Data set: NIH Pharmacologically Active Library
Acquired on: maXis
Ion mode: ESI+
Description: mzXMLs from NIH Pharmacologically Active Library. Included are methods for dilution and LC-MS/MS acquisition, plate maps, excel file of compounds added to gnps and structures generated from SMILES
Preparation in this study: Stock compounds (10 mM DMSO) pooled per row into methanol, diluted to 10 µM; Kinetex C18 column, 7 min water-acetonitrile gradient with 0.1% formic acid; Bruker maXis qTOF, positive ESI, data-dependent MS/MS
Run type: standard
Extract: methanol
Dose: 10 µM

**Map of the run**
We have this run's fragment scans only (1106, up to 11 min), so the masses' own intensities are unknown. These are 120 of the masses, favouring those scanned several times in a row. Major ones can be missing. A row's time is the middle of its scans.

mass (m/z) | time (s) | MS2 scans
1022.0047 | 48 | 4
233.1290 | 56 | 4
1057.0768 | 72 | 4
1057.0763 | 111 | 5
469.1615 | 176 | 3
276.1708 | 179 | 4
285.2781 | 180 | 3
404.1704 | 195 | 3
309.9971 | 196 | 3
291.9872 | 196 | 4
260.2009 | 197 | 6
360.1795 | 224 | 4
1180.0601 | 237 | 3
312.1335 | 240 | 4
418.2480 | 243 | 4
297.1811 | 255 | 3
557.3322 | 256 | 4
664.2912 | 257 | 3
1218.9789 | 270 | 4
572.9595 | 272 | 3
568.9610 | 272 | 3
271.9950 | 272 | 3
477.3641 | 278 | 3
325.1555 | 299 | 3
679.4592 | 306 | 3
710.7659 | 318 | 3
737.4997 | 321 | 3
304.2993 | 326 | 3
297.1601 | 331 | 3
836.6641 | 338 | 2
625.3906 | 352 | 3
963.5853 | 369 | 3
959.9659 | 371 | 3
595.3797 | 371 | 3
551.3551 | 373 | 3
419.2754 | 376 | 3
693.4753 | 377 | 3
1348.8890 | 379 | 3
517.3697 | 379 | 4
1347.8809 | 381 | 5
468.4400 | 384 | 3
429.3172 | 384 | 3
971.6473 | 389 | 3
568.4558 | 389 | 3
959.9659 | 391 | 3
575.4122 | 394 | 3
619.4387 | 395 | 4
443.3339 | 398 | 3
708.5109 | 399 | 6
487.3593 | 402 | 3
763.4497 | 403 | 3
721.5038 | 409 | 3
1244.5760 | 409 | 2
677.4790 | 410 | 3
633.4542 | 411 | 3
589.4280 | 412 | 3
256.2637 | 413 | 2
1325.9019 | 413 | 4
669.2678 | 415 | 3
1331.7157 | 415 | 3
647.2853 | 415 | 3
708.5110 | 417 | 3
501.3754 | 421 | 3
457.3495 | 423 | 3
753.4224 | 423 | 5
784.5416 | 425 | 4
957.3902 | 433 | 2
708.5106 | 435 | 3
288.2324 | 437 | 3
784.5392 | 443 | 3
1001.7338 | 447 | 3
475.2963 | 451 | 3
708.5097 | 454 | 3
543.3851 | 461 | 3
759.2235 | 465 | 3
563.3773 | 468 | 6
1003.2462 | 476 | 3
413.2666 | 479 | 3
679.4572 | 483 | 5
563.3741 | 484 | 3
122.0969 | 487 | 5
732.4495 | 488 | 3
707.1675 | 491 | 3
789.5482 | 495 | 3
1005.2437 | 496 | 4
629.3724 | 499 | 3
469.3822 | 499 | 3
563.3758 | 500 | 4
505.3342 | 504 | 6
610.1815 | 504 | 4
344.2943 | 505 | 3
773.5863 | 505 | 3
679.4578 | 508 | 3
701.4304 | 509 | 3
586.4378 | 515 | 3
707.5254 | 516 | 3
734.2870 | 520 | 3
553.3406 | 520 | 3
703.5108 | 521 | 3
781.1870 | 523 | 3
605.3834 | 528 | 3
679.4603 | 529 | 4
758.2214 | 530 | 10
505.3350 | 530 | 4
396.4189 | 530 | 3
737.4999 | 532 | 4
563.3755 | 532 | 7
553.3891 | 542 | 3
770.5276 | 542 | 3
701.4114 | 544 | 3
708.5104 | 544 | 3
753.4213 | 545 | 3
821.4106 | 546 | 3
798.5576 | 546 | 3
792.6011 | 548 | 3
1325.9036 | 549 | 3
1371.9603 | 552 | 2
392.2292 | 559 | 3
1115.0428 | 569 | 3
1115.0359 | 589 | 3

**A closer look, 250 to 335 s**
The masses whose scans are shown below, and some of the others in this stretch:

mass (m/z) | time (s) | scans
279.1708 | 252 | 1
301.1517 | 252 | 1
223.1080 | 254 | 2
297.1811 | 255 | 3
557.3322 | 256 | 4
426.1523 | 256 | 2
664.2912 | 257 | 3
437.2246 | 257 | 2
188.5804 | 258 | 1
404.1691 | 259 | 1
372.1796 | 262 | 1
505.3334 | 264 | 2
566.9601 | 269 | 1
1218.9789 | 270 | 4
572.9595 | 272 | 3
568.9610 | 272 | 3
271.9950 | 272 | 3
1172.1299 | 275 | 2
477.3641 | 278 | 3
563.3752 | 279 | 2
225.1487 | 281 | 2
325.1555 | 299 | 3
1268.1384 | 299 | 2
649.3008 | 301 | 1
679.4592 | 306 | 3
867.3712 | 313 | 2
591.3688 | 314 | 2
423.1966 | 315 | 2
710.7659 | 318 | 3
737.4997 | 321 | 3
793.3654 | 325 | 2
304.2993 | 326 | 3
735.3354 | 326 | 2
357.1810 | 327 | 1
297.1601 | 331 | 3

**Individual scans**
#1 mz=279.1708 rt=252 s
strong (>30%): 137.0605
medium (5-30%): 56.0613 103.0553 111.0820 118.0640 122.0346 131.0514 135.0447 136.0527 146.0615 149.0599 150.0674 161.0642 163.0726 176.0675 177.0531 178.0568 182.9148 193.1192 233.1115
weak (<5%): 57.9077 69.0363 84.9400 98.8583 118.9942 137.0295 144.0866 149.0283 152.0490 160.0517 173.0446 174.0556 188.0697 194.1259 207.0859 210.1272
Tentatively RO 20-1724, CCCCOc1cc(CC2CNC(=O)N2)ccc1OC (C15H22N2O3, [M+H]+). Likely class: Phenol ethers.
Fragment ions: 177.0531 C10H9O3+; 152.0490 C11H6N+; 149.0599 C9H9O2+; 146.0615 C9H8NO+; 137.0605 C8H9O2+; 135.0447 C8H7O2+; 118.0640 C8H8N+; 111.0820 C7H11O+; 103.0553 C8H7+
Chance of each structure for C15H22N2O3 [M+H]+: RO 20-1724, CCCCOc1cc(CC2CNC(=O)N2)ccc1OC: 0.58; none of these: 0.42

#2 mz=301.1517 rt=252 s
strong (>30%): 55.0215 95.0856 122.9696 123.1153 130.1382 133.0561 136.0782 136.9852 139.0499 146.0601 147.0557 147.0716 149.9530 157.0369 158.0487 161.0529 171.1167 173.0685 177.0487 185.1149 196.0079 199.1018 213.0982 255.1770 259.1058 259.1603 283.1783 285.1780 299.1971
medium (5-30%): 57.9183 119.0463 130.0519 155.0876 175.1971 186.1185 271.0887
Elutes with scan 1, and the two masses fit one molecule, C15H22N2O3, as [M+H]+ there and [M+Na]+ here. So this ion is probably C15H22N2NaO3+.

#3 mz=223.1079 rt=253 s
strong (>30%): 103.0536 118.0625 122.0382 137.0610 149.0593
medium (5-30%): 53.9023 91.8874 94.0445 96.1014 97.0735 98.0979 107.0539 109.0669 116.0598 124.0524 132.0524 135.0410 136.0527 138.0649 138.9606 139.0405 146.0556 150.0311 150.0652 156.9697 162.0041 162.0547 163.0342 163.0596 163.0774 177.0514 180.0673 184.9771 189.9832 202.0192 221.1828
Tentative composition C11H15N2O3+.

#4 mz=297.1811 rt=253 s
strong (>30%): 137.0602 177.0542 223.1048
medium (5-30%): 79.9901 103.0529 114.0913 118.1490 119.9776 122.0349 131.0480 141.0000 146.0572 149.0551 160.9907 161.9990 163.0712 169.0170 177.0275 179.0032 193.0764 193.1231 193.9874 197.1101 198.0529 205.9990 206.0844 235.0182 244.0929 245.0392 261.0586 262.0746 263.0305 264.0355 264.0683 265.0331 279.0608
Tentative composition C15H25N2O4+. Some main peaks are unassigned, so the spectrum may be mixed.

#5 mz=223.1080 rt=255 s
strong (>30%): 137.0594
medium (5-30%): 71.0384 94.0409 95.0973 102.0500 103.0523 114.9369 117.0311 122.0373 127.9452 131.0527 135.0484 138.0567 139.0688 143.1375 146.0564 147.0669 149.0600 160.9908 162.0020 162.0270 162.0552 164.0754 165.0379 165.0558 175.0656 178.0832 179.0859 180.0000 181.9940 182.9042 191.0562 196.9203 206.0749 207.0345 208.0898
Tentative composition C11H15N2O3+.
Fragment ions: 165.0558 C9H9O3+; 162.0552 C9H8NO2+; 149.0600 C9H9O2+; 137.0594 C8H9O2+; 103.0523 C8H7+

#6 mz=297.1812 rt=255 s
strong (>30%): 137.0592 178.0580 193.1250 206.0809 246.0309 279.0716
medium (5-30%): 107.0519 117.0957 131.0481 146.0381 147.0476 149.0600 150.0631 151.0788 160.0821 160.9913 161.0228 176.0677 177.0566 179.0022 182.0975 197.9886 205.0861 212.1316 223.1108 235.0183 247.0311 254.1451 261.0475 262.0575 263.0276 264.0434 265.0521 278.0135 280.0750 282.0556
Tentative composition C15H25N2O4+. A better scan would help confirm this. Some main peaks are unassigned, so the spectrum may be mixed.

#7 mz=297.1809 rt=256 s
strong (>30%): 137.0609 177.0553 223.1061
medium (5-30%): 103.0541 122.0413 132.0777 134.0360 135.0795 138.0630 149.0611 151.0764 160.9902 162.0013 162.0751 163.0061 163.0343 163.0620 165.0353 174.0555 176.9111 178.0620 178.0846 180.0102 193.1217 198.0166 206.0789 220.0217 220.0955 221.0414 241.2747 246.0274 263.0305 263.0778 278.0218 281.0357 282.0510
Tentative composition C15H25N2O4+. Some main peaks are unassigned, so the spectrum may be mixed.

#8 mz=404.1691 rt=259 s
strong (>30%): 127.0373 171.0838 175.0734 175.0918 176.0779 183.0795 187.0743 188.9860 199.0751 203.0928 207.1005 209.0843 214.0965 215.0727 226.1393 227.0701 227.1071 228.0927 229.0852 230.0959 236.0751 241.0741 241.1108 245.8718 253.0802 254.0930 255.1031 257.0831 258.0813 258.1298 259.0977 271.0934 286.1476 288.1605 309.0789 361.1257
Tentative composition C21H26NO7+.
Fragment ions: 361.1257 C19H21O7+; 288.1605 C17H22NO3+; 271.0934 C16H15O4+; 259.0977 C15H15O4+; 236.0751 C8H14NO7+; 229.0852 C14H13O3+; 227.1071 C15H15O2+; 227.0701 C14H11O3+; 207.1005 C12H15O3+; 199.0751 C13H11O2+; 187.0743 C12H11O2+; 183.0795 C13H11O+; 175.0734 C11H11O2+; 127.0373 C6H7O3+

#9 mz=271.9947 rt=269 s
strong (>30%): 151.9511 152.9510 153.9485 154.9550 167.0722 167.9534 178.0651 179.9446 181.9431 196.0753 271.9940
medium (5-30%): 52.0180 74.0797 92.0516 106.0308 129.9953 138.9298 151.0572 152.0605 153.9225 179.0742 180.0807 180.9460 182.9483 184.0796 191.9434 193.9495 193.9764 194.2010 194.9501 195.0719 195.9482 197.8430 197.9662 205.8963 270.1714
Likely inorganic or metal-containing ion.

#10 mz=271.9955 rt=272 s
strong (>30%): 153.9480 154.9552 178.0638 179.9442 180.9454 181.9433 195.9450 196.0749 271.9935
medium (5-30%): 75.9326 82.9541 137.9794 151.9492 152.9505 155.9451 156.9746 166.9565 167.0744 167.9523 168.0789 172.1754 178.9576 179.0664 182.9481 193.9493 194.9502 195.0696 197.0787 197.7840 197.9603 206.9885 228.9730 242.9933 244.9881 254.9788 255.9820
Likely inorganic or metal-containing ion.

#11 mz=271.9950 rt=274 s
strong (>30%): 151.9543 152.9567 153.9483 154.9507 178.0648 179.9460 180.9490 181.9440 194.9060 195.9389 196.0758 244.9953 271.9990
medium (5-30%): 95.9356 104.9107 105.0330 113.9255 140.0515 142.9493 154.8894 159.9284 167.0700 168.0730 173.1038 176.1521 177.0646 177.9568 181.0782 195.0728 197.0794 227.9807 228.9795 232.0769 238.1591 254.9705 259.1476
Likely inorganic or metal-containing ion. A better scan would help confirm this.

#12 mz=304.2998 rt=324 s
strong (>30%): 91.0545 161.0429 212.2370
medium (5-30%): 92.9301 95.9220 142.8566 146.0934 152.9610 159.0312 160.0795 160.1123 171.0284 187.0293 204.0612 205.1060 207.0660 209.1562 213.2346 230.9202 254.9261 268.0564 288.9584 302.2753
Tentative composition C21H38N+. Some main peaks are unassigned, so the spectrum may be mixed.

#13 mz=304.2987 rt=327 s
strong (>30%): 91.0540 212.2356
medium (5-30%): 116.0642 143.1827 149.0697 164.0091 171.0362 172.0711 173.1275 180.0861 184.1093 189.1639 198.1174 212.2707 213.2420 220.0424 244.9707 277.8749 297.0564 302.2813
Ion formula C21H38N+; adduct and structure open. Some main peaks are unassigned, so the spectrum may be mixed.

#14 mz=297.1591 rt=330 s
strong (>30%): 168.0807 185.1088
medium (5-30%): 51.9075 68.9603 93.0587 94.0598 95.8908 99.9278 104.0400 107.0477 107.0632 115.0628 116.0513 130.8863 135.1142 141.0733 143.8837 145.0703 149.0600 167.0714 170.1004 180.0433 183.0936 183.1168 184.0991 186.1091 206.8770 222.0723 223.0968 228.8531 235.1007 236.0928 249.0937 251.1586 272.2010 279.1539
Ion C18H21N2O2+, likely [M+H]+ of C18H20N2O2; structure open.
Fragment ions: 185.1088 C12H13N2+; 183.1168 C14H15+; 168.0807 C12H10N+; 149.0600 C9H9O2+; 107.0477 C7H7O+
Chance of each structure for C18H20N2O2 [M+H]+: C=CCN1CC(C(=O)O)CC2c3cccc4[nH]cc(c34)CC21: 0.14; N-[2-[2-(propanoylamino)phenyl]phenyl]propanamide, CCC(=O)Nc1ccccc1-c1ccccc1NC(=O)CC: 0.10; none of these: 0.76

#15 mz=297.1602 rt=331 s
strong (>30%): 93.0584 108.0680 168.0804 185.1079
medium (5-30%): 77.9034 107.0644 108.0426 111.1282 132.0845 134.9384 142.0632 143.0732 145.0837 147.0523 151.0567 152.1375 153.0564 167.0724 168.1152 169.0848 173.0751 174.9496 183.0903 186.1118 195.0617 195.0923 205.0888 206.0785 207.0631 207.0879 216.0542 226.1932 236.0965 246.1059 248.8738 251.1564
Ion C18H21N2O2+, likely [M+H]+ of C18H20N2O2; structure open.
Fragment ions: 251.1564 C17H19N2+; 195.0923 C13H11N2+; 185.1079 C12H13N2+; 183.0903 C12H11N2+; 168.0804 C12H10N+; 142.0632 C10H8N+; 108.0426 C6H6NO+

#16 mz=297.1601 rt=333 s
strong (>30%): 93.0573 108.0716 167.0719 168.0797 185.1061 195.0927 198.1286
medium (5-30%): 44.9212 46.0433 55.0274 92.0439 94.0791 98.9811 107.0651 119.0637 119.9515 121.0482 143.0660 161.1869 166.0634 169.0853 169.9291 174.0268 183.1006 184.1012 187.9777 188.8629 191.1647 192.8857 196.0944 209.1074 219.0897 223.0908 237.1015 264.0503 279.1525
Ion C18H21N2O2+, likely [M+H]+ of C18H20N2O2; structure open.

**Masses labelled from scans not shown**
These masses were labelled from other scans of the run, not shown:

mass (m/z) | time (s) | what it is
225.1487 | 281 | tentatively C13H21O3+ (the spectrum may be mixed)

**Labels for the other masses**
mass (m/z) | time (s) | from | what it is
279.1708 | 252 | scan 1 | tentatively RO 20-1724, C15H22N2O3 [M+H]+
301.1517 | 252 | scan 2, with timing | probably [M+Na]+ of the molecule that gives 279.1708 (tentatively RO 20-1724)
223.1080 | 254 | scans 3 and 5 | tentatively C11H15N2O3+
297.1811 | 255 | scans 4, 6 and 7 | tentatively C15H25N2O4+ (the spectrum may be mixed)
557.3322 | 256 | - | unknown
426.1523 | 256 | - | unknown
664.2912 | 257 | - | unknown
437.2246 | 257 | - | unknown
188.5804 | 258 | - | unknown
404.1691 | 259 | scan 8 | tentatively C21H26NO7+
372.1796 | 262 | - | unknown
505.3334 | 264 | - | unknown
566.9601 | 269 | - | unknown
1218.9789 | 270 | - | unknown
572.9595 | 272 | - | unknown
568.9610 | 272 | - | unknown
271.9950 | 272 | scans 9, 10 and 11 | probably an inorganic or metal-containing ion
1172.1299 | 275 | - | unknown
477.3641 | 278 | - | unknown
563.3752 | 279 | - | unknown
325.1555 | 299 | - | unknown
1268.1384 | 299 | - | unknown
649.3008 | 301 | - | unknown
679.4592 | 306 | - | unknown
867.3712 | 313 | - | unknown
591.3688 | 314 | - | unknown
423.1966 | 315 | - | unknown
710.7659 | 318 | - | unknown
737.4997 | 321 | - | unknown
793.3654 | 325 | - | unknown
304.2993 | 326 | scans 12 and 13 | tentatively C21H38N+ (the spectrum may be mixed)
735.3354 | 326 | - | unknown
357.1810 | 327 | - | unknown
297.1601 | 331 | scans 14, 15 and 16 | probably C18H20N2O2 [M+H]+

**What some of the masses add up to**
- At 252 s, 2 masses probably come from one molecule, tentatively RO 20-1724 (C15H22N2O3): 279.1708 [M+H]+ and 301.1517 [M+Na]+.